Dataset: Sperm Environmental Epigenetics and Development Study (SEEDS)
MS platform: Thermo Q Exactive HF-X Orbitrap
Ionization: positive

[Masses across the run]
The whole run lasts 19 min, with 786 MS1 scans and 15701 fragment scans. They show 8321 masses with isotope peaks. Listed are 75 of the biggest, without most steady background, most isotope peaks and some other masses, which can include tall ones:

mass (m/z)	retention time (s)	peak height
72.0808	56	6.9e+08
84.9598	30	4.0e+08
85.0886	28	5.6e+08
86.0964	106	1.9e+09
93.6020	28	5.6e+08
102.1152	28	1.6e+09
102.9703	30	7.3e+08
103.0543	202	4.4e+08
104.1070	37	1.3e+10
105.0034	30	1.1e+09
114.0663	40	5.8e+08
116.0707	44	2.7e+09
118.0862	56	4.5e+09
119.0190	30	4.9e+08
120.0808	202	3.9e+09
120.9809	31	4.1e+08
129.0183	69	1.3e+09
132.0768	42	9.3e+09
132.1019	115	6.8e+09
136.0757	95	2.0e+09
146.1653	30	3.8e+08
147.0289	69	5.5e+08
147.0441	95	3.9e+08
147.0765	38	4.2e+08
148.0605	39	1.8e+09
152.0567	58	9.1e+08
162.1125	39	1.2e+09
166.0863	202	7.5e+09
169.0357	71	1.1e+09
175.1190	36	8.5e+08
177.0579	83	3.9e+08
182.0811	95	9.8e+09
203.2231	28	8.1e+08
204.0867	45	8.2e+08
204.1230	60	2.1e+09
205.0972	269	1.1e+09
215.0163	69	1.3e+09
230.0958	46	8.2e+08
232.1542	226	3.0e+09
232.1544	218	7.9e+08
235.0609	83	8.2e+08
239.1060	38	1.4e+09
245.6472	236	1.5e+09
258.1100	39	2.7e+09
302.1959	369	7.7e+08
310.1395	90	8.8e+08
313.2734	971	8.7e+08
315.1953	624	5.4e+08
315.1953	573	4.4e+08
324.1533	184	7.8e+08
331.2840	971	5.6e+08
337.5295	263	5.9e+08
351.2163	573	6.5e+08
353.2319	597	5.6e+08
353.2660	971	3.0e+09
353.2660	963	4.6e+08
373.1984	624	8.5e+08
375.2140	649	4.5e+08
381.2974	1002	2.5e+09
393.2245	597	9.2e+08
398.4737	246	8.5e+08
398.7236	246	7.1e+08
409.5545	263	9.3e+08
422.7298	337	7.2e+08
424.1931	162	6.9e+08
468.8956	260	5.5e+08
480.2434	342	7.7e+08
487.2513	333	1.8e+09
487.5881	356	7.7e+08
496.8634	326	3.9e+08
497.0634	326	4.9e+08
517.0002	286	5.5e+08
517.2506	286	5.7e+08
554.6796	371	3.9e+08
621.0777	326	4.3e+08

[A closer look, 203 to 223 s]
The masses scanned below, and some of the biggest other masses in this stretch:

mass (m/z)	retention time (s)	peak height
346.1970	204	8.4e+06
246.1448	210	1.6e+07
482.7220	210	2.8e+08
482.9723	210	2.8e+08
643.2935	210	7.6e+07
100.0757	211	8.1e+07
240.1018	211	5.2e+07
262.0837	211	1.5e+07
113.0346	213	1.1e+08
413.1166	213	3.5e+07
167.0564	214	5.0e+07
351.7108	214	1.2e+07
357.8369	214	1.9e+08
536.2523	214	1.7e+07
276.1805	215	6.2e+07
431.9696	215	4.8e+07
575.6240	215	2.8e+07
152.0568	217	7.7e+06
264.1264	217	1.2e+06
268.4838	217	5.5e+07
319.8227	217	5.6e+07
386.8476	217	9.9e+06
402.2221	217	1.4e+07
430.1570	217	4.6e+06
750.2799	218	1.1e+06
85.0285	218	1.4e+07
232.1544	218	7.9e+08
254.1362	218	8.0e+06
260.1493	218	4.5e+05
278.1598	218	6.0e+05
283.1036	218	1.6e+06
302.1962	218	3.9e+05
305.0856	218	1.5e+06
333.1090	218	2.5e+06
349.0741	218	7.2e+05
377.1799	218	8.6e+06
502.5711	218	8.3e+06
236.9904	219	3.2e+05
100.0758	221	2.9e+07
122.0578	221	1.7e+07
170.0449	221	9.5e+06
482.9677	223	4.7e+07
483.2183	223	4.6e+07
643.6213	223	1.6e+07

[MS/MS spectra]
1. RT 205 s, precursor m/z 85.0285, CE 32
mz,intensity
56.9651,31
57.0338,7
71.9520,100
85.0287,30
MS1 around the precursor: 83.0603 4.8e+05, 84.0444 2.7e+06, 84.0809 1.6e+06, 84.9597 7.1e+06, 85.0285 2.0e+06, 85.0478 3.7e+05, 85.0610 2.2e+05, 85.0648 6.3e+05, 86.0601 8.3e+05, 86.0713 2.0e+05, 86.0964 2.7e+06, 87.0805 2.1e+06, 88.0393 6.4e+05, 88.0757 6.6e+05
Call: Ion formula probably C4H5O2+. Another ion of the same compound would help confirm this. The spectrum may be mixed.

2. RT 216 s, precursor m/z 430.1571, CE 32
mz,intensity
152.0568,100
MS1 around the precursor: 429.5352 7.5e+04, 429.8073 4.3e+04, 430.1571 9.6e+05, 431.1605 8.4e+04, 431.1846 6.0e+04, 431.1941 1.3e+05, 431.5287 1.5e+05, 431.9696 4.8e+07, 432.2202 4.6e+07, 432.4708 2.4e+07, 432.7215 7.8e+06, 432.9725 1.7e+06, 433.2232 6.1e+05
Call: Likely formula C16H23N5O9 ([M+H]+, ion C16H24N5O9+). This scan alone may not settle the call. (p = 0.72).
Assigned peaks: 152.0568: C5H6N5O+

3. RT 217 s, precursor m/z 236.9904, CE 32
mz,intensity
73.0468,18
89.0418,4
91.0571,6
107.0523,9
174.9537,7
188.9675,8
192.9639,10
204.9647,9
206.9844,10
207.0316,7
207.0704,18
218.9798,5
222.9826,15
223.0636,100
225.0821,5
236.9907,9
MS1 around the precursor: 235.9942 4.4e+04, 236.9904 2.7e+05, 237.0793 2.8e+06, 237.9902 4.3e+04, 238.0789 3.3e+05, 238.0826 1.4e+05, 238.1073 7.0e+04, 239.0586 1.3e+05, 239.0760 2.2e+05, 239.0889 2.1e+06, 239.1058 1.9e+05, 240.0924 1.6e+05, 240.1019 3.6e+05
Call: Likely siloxane background ion. (p = 0.95) The spectrum may be mixed.

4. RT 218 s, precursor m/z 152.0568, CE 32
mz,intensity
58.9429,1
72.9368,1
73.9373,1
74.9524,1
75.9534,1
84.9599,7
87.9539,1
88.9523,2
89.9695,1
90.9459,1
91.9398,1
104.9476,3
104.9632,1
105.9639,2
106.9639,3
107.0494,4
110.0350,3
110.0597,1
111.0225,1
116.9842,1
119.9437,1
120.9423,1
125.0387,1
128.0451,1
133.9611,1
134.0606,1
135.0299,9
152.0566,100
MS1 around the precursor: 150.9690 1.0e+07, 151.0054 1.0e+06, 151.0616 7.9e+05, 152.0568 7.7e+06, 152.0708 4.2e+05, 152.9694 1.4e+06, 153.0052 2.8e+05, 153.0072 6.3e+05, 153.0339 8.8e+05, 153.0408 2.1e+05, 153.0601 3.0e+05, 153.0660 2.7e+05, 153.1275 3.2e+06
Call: Appears at about the same time as scan 2, which has this ion among its fragments, so it may be a piece broken off in the ion source. Going by this scan only: Ion formula probably C5H6N5O+.

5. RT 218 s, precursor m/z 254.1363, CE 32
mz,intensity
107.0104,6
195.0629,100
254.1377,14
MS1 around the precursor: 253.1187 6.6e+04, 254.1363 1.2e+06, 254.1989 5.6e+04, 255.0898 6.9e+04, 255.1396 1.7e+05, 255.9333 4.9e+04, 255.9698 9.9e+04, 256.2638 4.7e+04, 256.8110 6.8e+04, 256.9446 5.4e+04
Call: Likely formula C11H21NO4 ([M+Na]+, ion C11H21NNaO4+). (p = 0.79).
Assigned peaks: 254.1377: C11H21NNaO4+ precursor; 195.0629: C8H12NaO4+; 107.0104: C4H4NaO2+

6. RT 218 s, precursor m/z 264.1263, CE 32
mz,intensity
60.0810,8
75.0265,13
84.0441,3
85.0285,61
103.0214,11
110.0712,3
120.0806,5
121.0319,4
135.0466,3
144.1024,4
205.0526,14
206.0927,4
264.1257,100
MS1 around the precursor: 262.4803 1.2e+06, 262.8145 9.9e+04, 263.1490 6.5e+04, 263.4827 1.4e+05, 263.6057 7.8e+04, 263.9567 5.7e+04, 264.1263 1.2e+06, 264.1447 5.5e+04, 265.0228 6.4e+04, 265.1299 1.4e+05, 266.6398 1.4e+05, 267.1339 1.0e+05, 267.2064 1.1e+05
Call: Ion formula C11H22NO4S+; adduct and structure open. (p = 0.97). Likely class: Fatty Acyls.
Assigned peaks: 264.1257: C11H22NO4S+ precursor; 205.0526: C8H13O4S+; 144.1024: C7H14NO2+; 135.0466: C5H11O2S+; 121.0319: C4H9O2S+; 120.0806: C8H10N+; 103.0214: C4H7OS+; 85.0285: C4H5O2+; 84.0441: C4H6NO+; 75.0265: C3H7S+; 60.0810: C3H10N+

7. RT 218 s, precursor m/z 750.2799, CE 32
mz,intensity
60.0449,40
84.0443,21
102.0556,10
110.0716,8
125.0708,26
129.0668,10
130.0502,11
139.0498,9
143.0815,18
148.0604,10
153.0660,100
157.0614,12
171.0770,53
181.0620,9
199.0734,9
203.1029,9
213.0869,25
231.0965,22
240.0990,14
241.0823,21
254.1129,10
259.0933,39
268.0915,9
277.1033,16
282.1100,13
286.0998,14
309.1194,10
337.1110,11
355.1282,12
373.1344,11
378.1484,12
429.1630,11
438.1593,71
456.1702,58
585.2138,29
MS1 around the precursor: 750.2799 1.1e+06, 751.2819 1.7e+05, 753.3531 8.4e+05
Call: Small ions: 171.0770 C7H11N2O3+, 157.0614 C6H9N2O3+, 153.0660 C7H9N2O2+, 143.0815 C6H11N2O2+, 139.0498 C6H7N2O2+, 130.0502 C5H8NO3+, 125.0708 C6H9N2O+, 110.0716 C5H8N3+, 102.0556 C4H8NO2+, 84.0443 C4H6NO+, 60.0449 C2H6NO+. Possible markers: 84.0443 (glutamate or glutamine fragment). Tentative formulas, best first: C26H49N5O18P+ 0.34. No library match.

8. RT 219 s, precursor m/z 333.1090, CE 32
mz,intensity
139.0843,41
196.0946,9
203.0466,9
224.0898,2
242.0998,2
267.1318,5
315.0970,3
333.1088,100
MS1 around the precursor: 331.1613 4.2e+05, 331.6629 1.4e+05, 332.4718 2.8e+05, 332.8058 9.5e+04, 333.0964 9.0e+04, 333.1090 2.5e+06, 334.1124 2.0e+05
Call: Likely formula C11H22N2O6S ([M+Na]+, ion C11H22N2NaO6S+). (p = 0.89). Likely class: Carboxylic acids and derivatives.
Assigned peaks: 333.1088: C11H22N2NaO6S+ precursor; 267.1318: C11H20N2NaO4+; 242.0998: C9H17NNaO5+; 224.0898: C9H15NNaO4+; 203.0466: C5H12N2NaO3S+; 196.0946: C8H15NNaO3+; 139.0843: C5H12N2NaO+
Structure candidates for C11H22N2O6S [M+Na]+, most likely first: 22% CC(C)(CO)C(O)C(=O)NCCC(=O)NCCS(=O)O (in silico); 78% not listed

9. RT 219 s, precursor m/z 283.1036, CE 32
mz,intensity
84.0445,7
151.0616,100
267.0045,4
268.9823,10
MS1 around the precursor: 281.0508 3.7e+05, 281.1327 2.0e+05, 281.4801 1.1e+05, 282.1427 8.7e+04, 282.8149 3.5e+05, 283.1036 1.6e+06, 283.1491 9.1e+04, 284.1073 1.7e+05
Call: Likely formula C11H14N4O5 ([M+H]+, ion C11H15N4O5+). (p = 0.72).
Assigned peaks: 151.0616: C6H7N4O+; 84.0445: C4H6NO+

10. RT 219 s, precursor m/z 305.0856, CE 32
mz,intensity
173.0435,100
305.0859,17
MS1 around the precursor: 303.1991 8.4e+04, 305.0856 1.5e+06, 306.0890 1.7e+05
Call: Appears at about the same time as scan 9, and the two masses fit one molecule, C11H14N4O5, as [M+H]+ there and [M+Na]+ here. So this ion is probably C11H14N4NaO5+.
Assigned peaks: 305.0859: C11H14N4NaO5+ precursor; 173.0435: C6H6N4NaO+

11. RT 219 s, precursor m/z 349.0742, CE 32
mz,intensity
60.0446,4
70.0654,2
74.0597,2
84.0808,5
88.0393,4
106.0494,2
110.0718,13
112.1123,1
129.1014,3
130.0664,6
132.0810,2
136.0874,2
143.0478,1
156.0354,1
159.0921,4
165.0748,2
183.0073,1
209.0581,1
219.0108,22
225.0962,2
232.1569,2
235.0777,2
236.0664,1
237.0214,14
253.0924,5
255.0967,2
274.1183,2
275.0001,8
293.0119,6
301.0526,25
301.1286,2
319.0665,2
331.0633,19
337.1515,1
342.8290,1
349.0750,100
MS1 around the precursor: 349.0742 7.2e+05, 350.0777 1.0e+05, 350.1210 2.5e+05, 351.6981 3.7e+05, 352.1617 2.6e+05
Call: Neutral losses: H2O to 331.0633, C4H8 to 293.0119. Small ions: 136.0874 C7H10N3+, 132.0810 C9H10N+, 112.1123 C7H14N+, 106.0494 C3H8NO3+, 88.0393 C3H6NO2+, 84.0808 C5H10N+, 74.0597 C3H8NO+, 70.0654 C4H8N+, 60.0446 C2H6NO+. Possible markers: 84.0808 (lysine or pipecolate immonium). Tentative formulas, best first: C9H13N6O9+ 0.37. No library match.

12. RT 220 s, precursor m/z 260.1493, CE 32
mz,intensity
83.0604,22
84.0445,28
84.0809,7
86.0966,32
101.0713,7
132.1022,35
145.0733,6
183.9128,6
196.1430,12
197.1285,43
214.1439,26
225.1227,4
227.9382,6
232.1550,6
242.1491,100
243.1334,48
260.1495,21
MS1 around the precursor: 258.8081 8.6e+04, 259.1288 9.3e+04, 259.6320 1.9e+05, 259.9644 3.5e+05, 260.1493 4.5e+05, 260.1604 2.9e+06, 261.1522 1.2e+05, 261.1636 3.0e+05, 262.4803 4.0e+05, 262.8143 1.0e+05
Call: Ion formula probably C12H22NO5+. Some main peaks are unassigned, so the spectrum may be mixed. The spectrum may be mixed.

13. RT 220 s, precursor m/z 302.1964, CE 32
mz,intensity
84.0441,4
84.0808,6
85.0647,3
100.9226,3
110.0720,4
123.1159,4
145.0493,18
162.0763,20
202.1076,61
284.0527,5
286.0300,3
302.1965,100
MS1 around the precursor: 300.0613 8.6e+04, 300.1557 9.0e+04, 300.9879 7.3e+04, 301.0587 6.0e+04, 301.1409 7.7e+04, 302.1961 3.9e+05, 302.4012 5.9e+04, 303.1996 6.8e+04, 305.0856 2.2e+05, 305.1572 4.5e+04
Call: [M+H]+ of C15H27NO5, probably CC1(C)CC(O)CC(C)(C)N1CCOC(=O)CCC(=O)O. (p = 0.72).
Assigned peaks: 302.1965: C15H28NO5+ precursor; 202.1076: C9H16NO4+; 162.0763: C6H12NO4+; 145.0493: C6H9O4+ (piece *CCOC(=O)CCC(=O)O); 123.1159: C9H15+; 85.0647: C5H9O+; 84.0808: C5H10N+ tetrahydropyridinium (piperidine type); 84.0441: C4H6NO+
Structure candidates for C15H27NO5 [M+H]+, most likely first: 72% CC1(C)CC(O)CC(C)(C)N1CCOC(=O)CCC(=O)O; 28% not listed

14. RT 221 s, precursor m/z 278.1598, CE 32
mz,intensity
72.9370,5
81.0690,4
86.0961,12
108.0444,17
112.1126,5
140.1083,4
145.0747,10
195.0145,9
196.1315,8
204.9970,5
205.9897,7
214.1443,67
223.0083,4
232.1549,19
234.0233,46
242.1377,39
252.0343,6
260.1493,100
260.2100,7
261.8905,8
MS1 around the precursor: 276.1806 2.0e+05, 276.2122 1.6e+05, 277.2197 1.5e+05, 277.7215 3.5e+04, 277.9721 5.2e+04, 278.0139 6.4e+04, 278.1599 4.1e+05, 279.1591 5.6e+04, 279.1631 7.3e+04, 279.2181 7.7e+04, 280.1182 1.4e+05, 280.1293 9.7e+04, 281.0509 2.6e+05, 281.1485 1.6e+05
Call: Likely formula C12H23NO6 ([M+H]+, ion C12H24NO6+). (p = 0.84).
Assigned peaks: 260.1493: C12H22NO5+; 232.1549: C11H22NO4+; 214.1443: C11H20NO3+; 112.1126: C7H14N+; 108.0444: C6H6NO+; 86.0961: C5H12N+; 81.0690: C6H9+

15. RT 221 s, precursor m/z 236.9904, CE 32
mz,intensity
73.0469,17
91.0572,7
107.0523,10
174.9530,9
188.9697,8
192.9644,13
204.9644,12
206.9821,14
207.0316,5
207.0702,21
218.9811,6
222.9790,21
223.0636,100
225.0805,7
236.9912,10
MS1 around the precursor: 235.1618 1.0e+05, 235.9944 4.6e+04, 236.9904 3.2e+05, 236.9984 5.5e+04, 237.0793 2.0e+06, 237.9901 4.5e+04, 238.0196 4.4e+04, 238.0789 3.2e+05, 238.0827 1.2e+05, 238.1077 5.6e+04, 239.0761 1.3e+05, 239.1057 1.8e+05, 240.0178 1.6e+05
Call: Likely siloxane background ion. (p = 0.95) The spectrum may be mixed.

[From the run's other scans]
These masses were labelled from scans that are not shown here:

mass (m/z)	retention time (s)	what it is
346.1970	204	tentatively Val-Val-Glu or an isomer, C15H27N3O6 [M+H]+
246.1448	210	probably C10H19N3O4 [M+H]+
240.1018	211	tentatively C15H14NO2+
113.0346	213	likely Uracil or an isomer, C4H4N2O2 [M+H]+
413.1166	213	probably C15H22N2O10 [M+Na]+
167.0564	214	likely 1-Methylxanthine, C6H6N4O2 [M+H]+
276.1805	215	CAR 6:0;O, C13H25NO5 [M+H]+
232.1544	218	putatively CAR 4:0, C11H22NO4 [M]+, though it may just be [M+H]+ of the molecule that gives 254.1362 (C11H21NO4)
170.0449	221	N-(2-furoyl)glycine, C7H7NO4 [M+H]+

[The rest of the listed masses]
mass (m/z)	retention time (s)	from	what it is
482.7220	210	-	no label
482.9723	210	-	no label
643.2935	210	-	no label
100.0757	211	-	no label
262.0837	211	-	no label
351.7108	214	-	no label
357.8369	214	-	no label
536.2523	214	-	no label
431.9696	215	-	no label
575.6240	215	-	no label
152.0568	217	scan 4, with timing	C5H6N5O+, probably an in-source fragment of the molecule that gives 430.1570 (C16H23N5O9)
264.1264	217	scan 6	C11H22NO4S+
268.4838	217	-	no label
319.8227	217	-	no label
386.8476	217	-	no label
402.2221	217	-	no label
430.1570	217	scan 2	probably C16H23N5O9 [M+H]+
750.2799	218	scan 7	no label
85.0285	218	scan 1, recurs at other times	tentatively C4H5O2+ (the spectrum may be mixed) (perhaps background, or a peak's tail)
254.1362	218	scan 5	probably C11H21NO4 [M+Na]+
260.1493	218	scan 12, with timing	C12H22NO5+, probably an in-source fragment of the molecule that gives 278.1598 (C12H23NO6)
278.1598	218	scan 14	probably C12H23NO6 [M+H]+
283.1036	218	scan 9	probably C11H14N4O5 [M+H]+
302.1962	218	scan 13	likely CC1(C)CC(O)CC(C)(C)N1CCOC(=O)CCC(=O)O, C15H27NO5 [M+H]+, usually a lab contaminant
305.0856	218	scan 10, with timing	probably [M+Na]+ of the molecule that gives 283.1036 (C11H14N4O5)
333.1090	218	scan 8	probably C11H22N2O6S [M+Na]+
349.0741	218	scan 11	no label
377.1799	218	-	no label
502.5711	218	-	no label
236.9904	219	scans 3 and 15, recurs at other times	probably a siloxane background ion (perhaps background, or a peak's tail)
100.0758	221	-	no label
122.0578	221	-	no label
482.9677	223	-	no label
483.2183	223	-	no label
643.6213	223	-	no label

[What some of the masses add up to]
- At 217 s, 2 masses probably come from one molecule, C16H23N5O9: 430.1570 [M+H]+ and 152.0568 fragment.
- At 218 s, 2 masses probably come from one molecule, C11H14N4O5: 283.1036 [M+H]+ and 305.0856 [M+Na]+.
- At 218 s, 2 masses probably come from one molecule, C12H23NO6: 278.1598 [M+H]+ and 260.1493 fragment.